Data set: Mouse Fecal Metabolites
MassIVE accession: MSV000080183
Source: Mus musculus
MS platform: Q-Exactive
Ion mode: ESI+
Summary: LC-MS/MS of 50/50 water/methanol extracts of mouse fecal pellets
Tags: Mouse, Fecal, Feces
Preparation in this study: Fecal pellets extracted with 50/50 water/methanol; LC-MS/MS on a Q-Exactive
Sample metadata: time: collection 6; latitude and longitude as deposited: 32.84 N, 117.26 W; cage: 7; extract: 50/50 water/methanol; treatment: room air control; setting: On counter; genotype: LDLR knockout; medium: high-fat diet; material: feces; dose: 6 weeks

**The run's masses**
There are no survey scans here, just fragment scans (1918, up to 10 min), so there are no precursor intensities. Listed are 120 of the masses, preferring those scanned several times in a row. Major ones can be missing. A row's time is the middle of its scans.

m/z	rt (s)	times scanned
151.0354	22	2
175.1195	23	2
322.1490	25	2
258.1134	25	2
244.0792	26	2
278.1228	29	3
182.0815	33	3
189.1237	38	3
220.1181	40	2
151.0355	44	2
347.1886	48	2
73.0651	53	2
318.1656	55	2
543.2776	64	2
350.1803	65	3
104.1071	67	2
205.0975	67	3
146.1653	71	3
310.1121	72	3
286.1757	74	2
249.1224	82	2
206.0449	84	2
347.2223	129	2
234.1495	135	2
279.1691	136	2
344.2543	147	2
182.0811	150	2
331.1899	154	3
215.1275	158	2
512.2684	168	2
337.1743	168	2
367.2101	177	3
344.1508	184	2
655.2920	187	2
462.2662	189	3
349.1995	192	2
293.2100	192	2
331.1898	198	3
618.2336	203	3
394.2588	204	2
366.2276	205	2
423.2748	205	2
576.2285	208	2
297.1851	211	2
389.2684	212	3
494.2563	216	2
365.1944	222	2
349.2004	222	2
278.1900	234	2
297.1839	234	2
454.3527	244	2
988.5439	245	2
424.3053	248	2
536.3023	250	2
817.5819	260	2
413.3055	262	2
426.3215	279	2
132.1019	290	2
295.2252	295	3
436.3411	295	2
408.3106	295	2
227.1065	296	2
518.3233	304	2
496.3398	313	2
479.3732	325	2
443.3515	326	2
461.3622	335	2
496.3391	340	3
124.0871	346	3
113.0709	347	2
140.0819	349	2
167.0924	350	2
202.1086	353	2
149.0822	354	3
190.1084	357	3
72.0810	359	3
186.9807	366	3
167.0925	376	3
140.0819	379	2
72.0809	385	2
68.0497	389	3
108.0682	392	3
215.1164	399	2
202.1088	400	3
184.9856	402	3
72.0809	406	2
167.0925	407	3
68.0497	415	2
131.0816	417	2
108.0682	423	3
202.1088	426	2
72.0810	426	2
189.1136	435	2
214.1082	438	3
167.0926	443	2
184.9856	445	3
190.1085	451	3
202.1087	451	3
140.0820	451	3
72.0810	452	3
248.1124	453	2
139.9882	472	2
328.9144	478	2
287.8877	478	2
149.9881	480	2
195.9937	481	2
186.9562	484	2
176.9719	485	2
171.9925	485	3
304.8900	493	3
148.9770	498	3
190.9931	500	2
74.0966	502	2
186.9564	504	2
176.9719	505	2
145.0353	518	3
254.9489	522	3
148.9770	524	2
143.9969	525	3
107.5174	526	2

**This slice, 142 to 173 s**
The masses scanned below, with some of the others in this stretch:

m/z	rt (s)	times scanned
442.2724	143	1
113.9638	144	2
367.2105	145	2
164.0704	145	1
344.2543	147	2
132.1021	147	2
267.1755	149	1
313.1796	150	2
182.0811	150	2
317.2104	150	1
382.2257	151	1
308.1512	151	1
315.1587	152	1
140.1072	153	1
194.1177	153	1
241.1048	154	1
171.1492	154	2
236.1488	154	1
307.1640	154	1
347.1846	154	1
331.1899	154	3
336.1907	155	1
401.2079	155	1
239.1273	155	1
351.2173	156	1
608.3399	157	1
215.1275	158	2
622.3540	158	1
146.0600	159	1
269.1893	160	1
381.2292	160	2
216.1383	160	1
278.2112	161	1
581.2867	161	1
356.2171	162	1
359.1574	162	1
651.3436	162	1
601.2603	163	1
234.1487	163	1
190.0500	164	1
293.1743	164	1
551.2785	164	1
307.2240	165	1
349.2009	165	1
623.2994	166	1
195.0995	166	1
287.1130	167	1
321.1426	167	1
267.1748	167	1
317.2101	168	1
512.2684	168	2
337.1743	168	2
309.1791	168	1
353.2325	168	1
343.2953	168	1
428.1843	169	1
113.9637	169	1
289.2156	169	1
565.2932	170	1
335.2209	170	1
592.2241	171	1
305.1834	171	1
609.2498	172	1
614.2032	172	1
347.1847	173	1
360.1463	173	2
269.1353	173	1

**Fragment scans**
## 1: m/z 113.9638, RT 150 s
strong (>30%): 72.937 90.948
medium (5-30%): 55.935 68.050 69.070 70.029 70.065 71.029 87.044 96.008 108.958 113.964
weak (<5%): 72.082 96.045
Reads as iron adduct ion (FeC2H4NO+). Estimated probability 0.97.

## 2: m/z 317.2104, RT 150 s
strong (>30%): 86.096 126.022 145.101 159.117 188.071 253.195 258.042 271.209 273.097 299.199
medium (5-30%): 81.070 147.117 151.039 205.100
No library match. Formula: undetermined. Mass differences fit H2O to 299.199, CH2O2 + H2O to 253.195. By mass alone: 159.117 C12H15+, 147.117 C11H15+, 145.101 C11H13+, 86.096 C5H12N+, 81.070 C6H9+. Often a marker: 86.096 (leucine or isoleucine immonium); isomers are possible.

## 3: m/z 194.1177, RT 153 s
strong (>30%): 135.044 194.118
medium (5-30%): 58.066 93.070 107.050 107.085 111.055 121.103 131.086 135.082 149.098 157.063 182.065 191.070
Likely formula C11H15NO2 ([M+H]+, ion C11H16NO2+). Estimated probability 0.81.
Assigned peaks:
58.066 C3H8N+ loss of C8H8O2
93.070 C7H9+ loss of C4H7NO2
107.085 C8H11+ loss of C3H5NO2
131.086 C10H11+ loss of CH5NO2
135.044 C8H7O2+ loss of C3H9N
194.118 C11H16NO2+ (precursor)

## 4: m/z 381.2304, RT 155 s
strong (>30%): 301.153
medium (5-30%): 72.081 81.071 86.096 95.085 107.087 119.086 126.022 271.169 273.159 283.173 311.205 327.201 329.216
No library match. Formula: undetermined. By mass alone: 119.086 C9H11+, 95.085 C7H11+, 86.096 C5H12N+, 81.071 C6H9+, 72.081 C4H10N+. Often a marker: 86.096 (leucine or isoleucine immonium); isomers are possible.

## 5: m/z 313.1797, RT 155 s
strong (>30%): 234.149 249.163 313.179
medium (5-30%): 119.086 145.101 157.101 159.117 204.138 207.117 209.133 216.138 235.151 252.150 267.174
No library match. Formula: undetermined. Mass differences fit CH2O2 to 267.174, CH2O2 + H2O to 249.163. By mass alone: 159.117 C12H15+, 157.101 C12H13+, 145.101 C11H13+, 119.086 C9H11+.

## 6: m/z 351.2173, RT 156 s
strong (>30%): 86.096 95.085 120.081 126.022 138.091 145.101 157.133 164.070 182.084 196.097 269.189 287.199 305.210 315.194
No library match. Formula: undetermined. By mass alone: 145.101 C11H13+, 120.081 C8H10N+, 95.085 C7H11+, 86.096 C5H12N+. Often a marker: 120.081 (phenylalanine immonium), 86.096 (leucine or isoleucine immonium); isomers are possible.

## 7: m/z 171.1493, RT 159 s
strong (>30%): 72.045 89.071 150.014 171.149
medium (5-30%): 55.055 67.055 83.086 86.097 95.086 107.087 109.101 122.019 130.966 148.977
[M+H]+ of C9H18N2O; best candidate, uncertain: 3-Cyclohexyl-1,1-dimethylurea, CN(C)C(=O)NC1CCCCC1. Estimated probability 0.62.
Assigned peaks:
55.055 C4H7+ loss of C5H12N2O
67.055 C5H7+ loss of C4H12N2O
72.045 C3H6NO+ loss of C6H13N
83.086 C6H11+ loss of C3H8N2O
86.097 C5H12N+ loss of C4H7NO
89.071 C3H9N2O+ loss of C6H10
95.086 C7H11+ loss of C2H8N2O
107.087 C8H11+
109.101 C8H13+ loss of CH6N2O
171.149 C9H19N2O+ (precursor)
Structure candidates for C9H18N2O [M+H]+, most likely first:
3-Cyclohexyl-1,1-dimethylurea, CN(C)C(=O)NC1CCCCC1, p=0.62
none of these, p=0.38

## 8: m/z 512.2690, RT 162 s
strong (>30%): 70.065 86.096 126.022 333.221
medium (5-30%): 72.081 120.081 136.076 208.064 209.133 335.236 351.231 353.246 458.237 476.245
Ion formula probably C26H42NO7S+. A better scan would help confirm this. Estimated probability 0.77.
Assigned peaks:
70.065 C4H8N+
72.081 C4H10N+
86.096 C5H12N+
120.081 C8H10N+
126.022 C2H8NO3S+
136.076 C8H10NO+
208.064 C7H14NO4S+
209.133 C16H17+
333.221 C24H29O+
335.236 C24H31O+
351.231 C24H31O2+
353.246 C24H33O2+
458.237 C26H36NO4S+ loss of 3 H2O
476.245 C26H38NO5S+ loss of 2 H2O

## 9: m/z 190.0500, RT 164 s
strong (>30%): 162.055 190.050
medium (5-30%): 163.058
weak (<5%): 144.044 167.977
Likely formula C10H7NO3 ([M+H]+, ion C10H8NO3+). A better scan would help confirm this. Estimated probability 0.93.
Assigned peaks:
162.055 C9H8NO2+ loss of CO
190.050 C10H8NO3+ (precursor)
Structure candidates for C10H7NO3 [M+H]+, most likely first:
Kynurenic acid, O=C(O)c1cc(=O)c2ccccc2[nH]1, p=0.45
8-hydroxy-2-quinolinecarboxylic acid, O=C(O)c1ccc2cccc(O)c2n1, p=0.06
none of these, p=0.49

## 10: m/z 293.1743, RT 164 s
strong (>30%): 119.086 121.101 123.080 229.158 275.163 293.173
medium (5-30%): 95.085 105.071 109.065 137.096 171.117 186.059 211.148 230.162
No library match. Formula: undetermined. Mass differences fit H2O to 275.163, CH2O2 + H2O to 229.158. By mass alone: 171.117 C13H15+, 121.101 C9H13+, 119.086 C9H11+, 105.071 C8H9+, 95.085 C7H11+.

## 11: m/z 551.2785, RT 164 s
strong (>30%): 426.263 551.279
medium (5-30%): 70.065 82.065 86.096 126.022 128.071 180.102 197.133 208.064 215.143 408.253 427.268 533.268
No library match. Candidate ion formulas, none certain: C28H43N2O7S+ 0.24. Mass differences fit H2O to 533.268. By mass alone: 86.096 C5H12N+, 82.065 C5H8N+, 70.065 C4H8N+. Often a marker: 86.096 (leucine or isoleucine immonium), 70.065 (proline immonium); isomers are possible.

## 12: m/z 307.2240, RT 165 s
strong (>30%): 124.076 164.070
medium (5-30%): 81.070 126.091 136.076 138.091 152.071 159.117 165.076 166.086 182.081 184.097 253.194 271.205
Ion formula probably C19H31O3+. A better scan would help confirm this. Some main peaks are unassigned, so the spectrum may be mixed.

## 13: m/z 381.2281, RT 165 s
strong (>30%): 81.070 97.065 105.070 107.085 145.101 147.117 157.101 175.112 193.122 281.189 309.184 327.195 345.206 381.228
Ion formula probably C21H33O6+. Estimated probability 0.67.
Assigned peaks:
81.070 C6H9+
97.065 C6H9O+
105.070 C8H9+
107.085 C8H11+
145.101 C11H13+
147.117 C11H15+
157.101 C12H13+
175.112 C12H15O+
193.122 C12H17O2+ loss of C9H16O4
281.189 C20H25O+
309.184 C21H25O2+
327.195 C21H27O3+ loss of 3 H2O
345.206 C21H29O4+ loss of 2 H2O
381.228 C21H33O6+ (precursor)

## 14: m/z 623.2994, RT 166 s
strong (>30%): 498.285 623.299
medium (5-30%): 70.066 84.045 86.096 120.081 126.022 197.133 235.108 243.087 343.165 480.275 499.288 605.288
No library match. Candidate ion formulas, none certain: C31H47N2O9S+ 0.20. Mass differences fit H2O to 605.288. By mass alone: 120.081 C8H10N+, 86.096 C5H12N+, 84.045 C4H6NO+, 70.066 C4H8N+. Often a marker: 120.081 (phenylalanine immonium), 86.096 (leucine or isoleucine immonium), 70.066 (proline immonium); isomers are possible.

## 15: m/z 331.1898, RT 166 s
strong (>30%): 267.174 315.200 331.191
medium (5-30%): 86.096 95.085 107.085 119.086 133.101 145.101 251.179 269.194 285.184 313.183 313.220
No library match. Formula: undetermined. Mass differences fit CH2O2 to 285.184, CH2O2 + H2O to 267.174. By mass alone: 145.101 C11H13+, 133.101 C10H13+, 119.086 C9H11+, 107.085 C8H11+, 95.085 C7H11+, 86.096 C5H12N+. Often a marker: 86.096 (leucine or isoleucine immonium); isomers are possible.

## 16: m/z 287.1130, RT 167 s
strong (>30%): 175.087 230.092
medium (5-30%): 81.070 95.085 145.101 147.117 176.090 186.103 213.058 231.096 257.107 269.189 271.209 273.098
Ion formula probably C14H15N4O3+. Estimated probability 0.88.
Assigned peaks:
81.070 C6H9+
95.085 C7H11+ loss of C7H4N4O3
145.101 C11H13+ loss of C3H2N4O3
147.117 C11H15+ loss of C3N4O3
175.087 C10H11N2O+ loss of C4H4N2O2
186.103 C11H12N3+ loss of C3H3NO3
230.092 C12H12N3O2+ loss of C2H3NO
273.098 C13H13N4O3+ loss of CH2

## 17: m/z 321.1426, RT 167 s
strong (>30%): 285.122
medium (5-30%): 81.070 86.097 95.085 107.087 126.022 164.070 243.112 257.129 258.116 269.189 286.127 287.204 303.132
Ion formula probably C16H21N2O5+. A better scan would help confirm this. Estimated probability 0.84.
Assigned peaks:
81.070 C6H9+
86.097 C5H12N+
95.085 C7H11+
164.070 C9H10NO2+ loss of C7H11NO3
243.112 C14H15N2O2+ loss of C2H6O3
257.129 C15H17N2O2+ loss of CH2O2 + H2O
285.122 C16H17N2O3+ loss of 2 H2O
303.132 C16H19N2O4+ loss of H2O

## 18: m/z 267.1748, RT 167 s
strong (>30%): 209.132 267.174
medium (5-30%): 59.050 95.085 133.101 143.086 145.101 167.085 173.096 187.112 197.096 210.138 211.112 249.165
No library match. Formula: undetermined. Mass differences fit H2O to 249.165, C4H8 to 211.112. By mass alone: 145.101 C11H13+, 143.086 C11H11+, 133.101 C10H13+, 95.085 C7H11+, 59.050 C3H7O+.

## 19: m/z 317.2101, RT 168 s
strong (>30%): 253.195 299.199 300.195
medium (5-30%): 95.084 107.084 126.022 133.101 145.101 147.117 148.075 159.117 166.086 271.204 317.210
Ion formula C20H29O3+; adduct and structure open.

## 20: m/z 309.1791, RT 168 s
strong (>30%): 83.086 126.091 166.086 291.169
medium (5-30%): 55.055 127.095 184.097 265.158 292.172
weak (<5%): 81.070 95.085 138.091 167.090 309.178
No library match. Candidate ion formulas, none certain: C16H25N2O4+ 0.80. If right, neutral C16H24N2O4, [M+H]+. Under C16H25N2O4+: assigned ions: 291.169 C16H23N2O3+, 184.097 C9H14NO3+, 166.086 C9H12NO2+, 126.091 C7H12NO+, 83.086 C6H11+, 55.055 C4H7+. Mass differences fit H2O to 291.169.

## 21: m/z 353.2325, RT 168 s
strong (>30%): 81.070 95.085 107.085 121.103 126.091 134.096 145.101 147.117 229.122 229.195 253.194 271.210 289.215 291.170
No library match. Formula: undetermined. Mass differences fit CH2O2 + H2O to 289.215. By mass alone: 147.117 C11H15+, 145.101 C11H13+, 134.096 C9H12N+, 107.085 C8H11+, 95.085 C7H11+, 81.070 C6H9+.

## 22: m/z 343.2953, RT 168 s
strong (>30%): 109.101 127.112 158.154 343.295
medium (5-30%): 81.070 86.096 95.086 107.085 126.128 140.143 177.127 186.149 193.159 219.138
Ion formula probably C19H39N2O3+. Estimated probability 0.50.
Assigned peaks:
81.070 C6H9+
86.096 C5H12N+
95.086 C7H11+
107.085 C8H11+
109.101 C8H13+
126.128 C8H16N+
127.112 C8H15O+
140.143 C9H18N+
158.154 C9H20NO+ loss of C10H19NO2
177.127 C12H17O+
186.149 C10H20NO2+ loss of C9H19NO
343.295 C19H39N2O3+ (precursor)

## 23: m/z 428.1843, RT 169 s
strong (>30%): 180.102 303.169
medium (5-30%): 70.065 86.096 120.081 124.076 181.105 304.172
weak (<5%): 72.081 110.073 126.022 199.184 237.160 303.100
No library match. Candidate ion formulas, none certain: C19H30N3O6S+ 0.10. By mass alone: 120.081 C8H10N+, 86.096 C5H12N+, 70.065 C4H8N+. Often a marker: 86.096 (leucine or isoleucine immonium); isomers are possible.

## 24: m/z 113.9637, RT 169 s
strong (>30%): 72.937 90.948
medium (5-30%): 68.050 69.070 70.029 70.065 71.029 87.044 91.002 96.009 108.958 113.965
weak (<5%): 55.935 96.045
Reads as iron adduct ion (FeC2H4NO+). Estimated probability 0.97.

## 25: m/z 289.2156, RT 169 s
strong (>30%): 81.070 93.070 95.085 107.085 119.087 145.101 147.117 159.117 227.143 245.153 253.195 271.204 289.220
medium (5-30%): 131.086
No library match. Formula: undetermined. Mass differences fit H2O to 271.204, 2 H2O to 253.195. By mass alone: 159.117 C12H15+, 147.117 C11H15+, 145.101 C11H13+, 131.086 C10H11+, 107.085 C8H11+, 95.085 C7H11+, 93.070 C7H9+, 81.070 C6H9+.

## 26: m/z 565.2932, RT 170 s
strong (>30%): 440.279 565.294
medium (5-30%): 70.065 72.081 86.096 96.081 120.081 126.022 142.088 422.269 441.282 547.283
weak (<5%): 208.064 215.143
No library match. Candidate ion formulas, none certain: C29H45N2O7S+ 0.52. If right, neutral C29H44N2O7S, [M+H]+. Under C29H45N2O7S+: fragments: 547.283 C29H43N2O6S+, 440.279 C27H38NO4+, 422.269 C27H36NO3+, 215.143 C15H19O+, 208.064 C7H14NO4S+, 126.022 C2H8NO3S+, 120.081 C8H10N+, 96.081 C6H10N+, 86.096 C5H12N+, 72.081 C4H10N+, 70.065 C4H8N+. Mass differences fit H2O to 547.283.

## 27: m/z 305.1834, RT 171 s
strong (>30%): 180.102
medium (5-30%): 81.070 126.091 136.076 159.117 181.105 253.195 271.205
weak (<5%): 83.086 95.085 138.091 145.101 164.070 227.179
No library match. Formula: undetermined. By mass alone: 81.070 C6H9+.

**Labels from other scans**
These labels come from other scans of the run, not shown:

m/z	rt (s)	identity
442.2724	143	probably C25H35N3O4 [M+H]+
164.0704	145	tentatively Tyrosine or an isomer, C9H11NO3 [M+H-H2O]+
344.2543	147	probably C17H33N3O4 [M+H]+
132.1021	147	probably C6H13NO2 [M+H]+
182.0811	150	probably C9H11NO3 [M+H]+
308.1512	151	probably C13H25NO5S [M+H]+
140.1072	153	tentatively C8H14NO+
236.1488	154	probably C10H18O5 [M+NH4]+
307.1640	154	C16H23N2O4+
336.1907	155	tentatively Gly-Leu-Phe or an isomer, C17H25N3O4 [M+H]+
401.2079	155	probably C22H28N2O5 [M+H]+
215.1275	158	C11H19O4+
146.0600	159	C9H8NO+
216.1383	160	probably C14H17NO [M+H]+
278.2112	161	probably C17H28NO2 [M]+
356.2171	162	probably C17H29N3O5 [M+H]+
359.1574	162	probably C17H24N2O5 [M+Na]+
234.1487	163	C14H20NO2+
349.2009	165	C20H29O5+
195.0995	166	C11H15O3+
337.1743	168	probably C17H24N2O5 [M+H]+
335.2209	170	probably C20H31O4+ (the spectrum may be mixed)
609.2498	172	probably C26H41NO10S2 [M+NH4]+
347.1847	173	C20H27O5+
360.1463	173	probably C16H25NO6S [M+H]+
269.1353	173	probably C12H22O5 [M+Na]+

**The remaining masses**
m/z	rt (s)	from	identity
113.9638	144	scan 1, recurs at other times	probably an iron adduct ion (perhaps background, or a peak's tail)
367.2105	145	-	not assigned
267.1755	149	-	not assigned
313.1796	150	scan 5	not assigned
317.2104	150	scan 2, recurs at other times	not assigned (perhaps background, or a peak's tail)
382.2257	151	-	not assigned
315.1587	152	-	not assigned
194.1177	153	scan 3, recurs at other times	probably C11H15NO2 [M+H]+ (perhaps background, or a peak's tail)
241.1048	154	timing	probably [M+Na]+ of the molecule that gives 236.1488 (C10H18O5)
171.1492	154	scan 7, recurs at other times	tentatively 3-Cyclohexyl-1,1-dimethylurea, C9H18N2O [M+H]+ (perhaps background, or a peak's tail)
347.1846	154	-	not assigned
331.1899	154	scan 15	not assigned
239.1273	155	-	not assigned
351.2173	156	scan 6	not assigned
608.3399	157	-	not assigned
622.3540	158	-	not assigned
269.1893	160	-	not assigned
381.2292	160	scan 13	tentatively C21H33O6+
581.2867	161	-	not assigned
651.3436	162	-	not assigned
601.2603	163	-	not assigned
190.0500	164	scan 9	probably C10H7NO3 [M+H]+
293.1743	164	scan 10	not assigned
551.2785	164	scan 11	not assigned
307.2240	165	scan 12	tentatively C19H31O3+ (the spectrum may be mixed)
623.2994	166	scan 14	not assigned
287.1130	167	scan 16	tentatively C14H15N4O3+
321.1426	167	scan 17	tentatively C16H21N2O5+
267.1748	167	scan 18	not assigned
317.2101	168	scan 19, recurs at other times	probably C20H29O3+ (perhaps background, or a peak's tail)
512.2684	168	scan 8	tentatively C26H42NO7S+
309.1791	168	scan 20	not assigned
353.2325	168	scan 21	not assigned
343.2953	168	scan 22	tentatively C19H39N2O3+
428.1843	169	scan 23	not assigned
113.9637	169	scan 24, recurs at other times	probably an iron adduct ion (perhaps background, or a peak's tail)
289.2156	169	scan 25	not assigned
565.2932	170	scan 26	not assigned
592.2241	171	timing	probably [M+H]+ of the molecule that gives 609.2498 (C26H41NO10S2)
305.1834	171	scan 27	not assigned
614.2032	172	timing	probably [M+Na]+ of the molecule that gives 609.2498 (C26H41NO10S2)

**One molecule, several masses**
- At 154 s, 2 masses probably come from one molecule, C10H18O5: 236.1488 [M+NH4]+ and 241.1048 [M+Na]+.
- At 172 s, 3 masses probably come from one molecule, C26H41NO10S2: 609.2498 [M+NH4]+, 592.2241 [M+H]+ and 614.2032 [M+Na]+.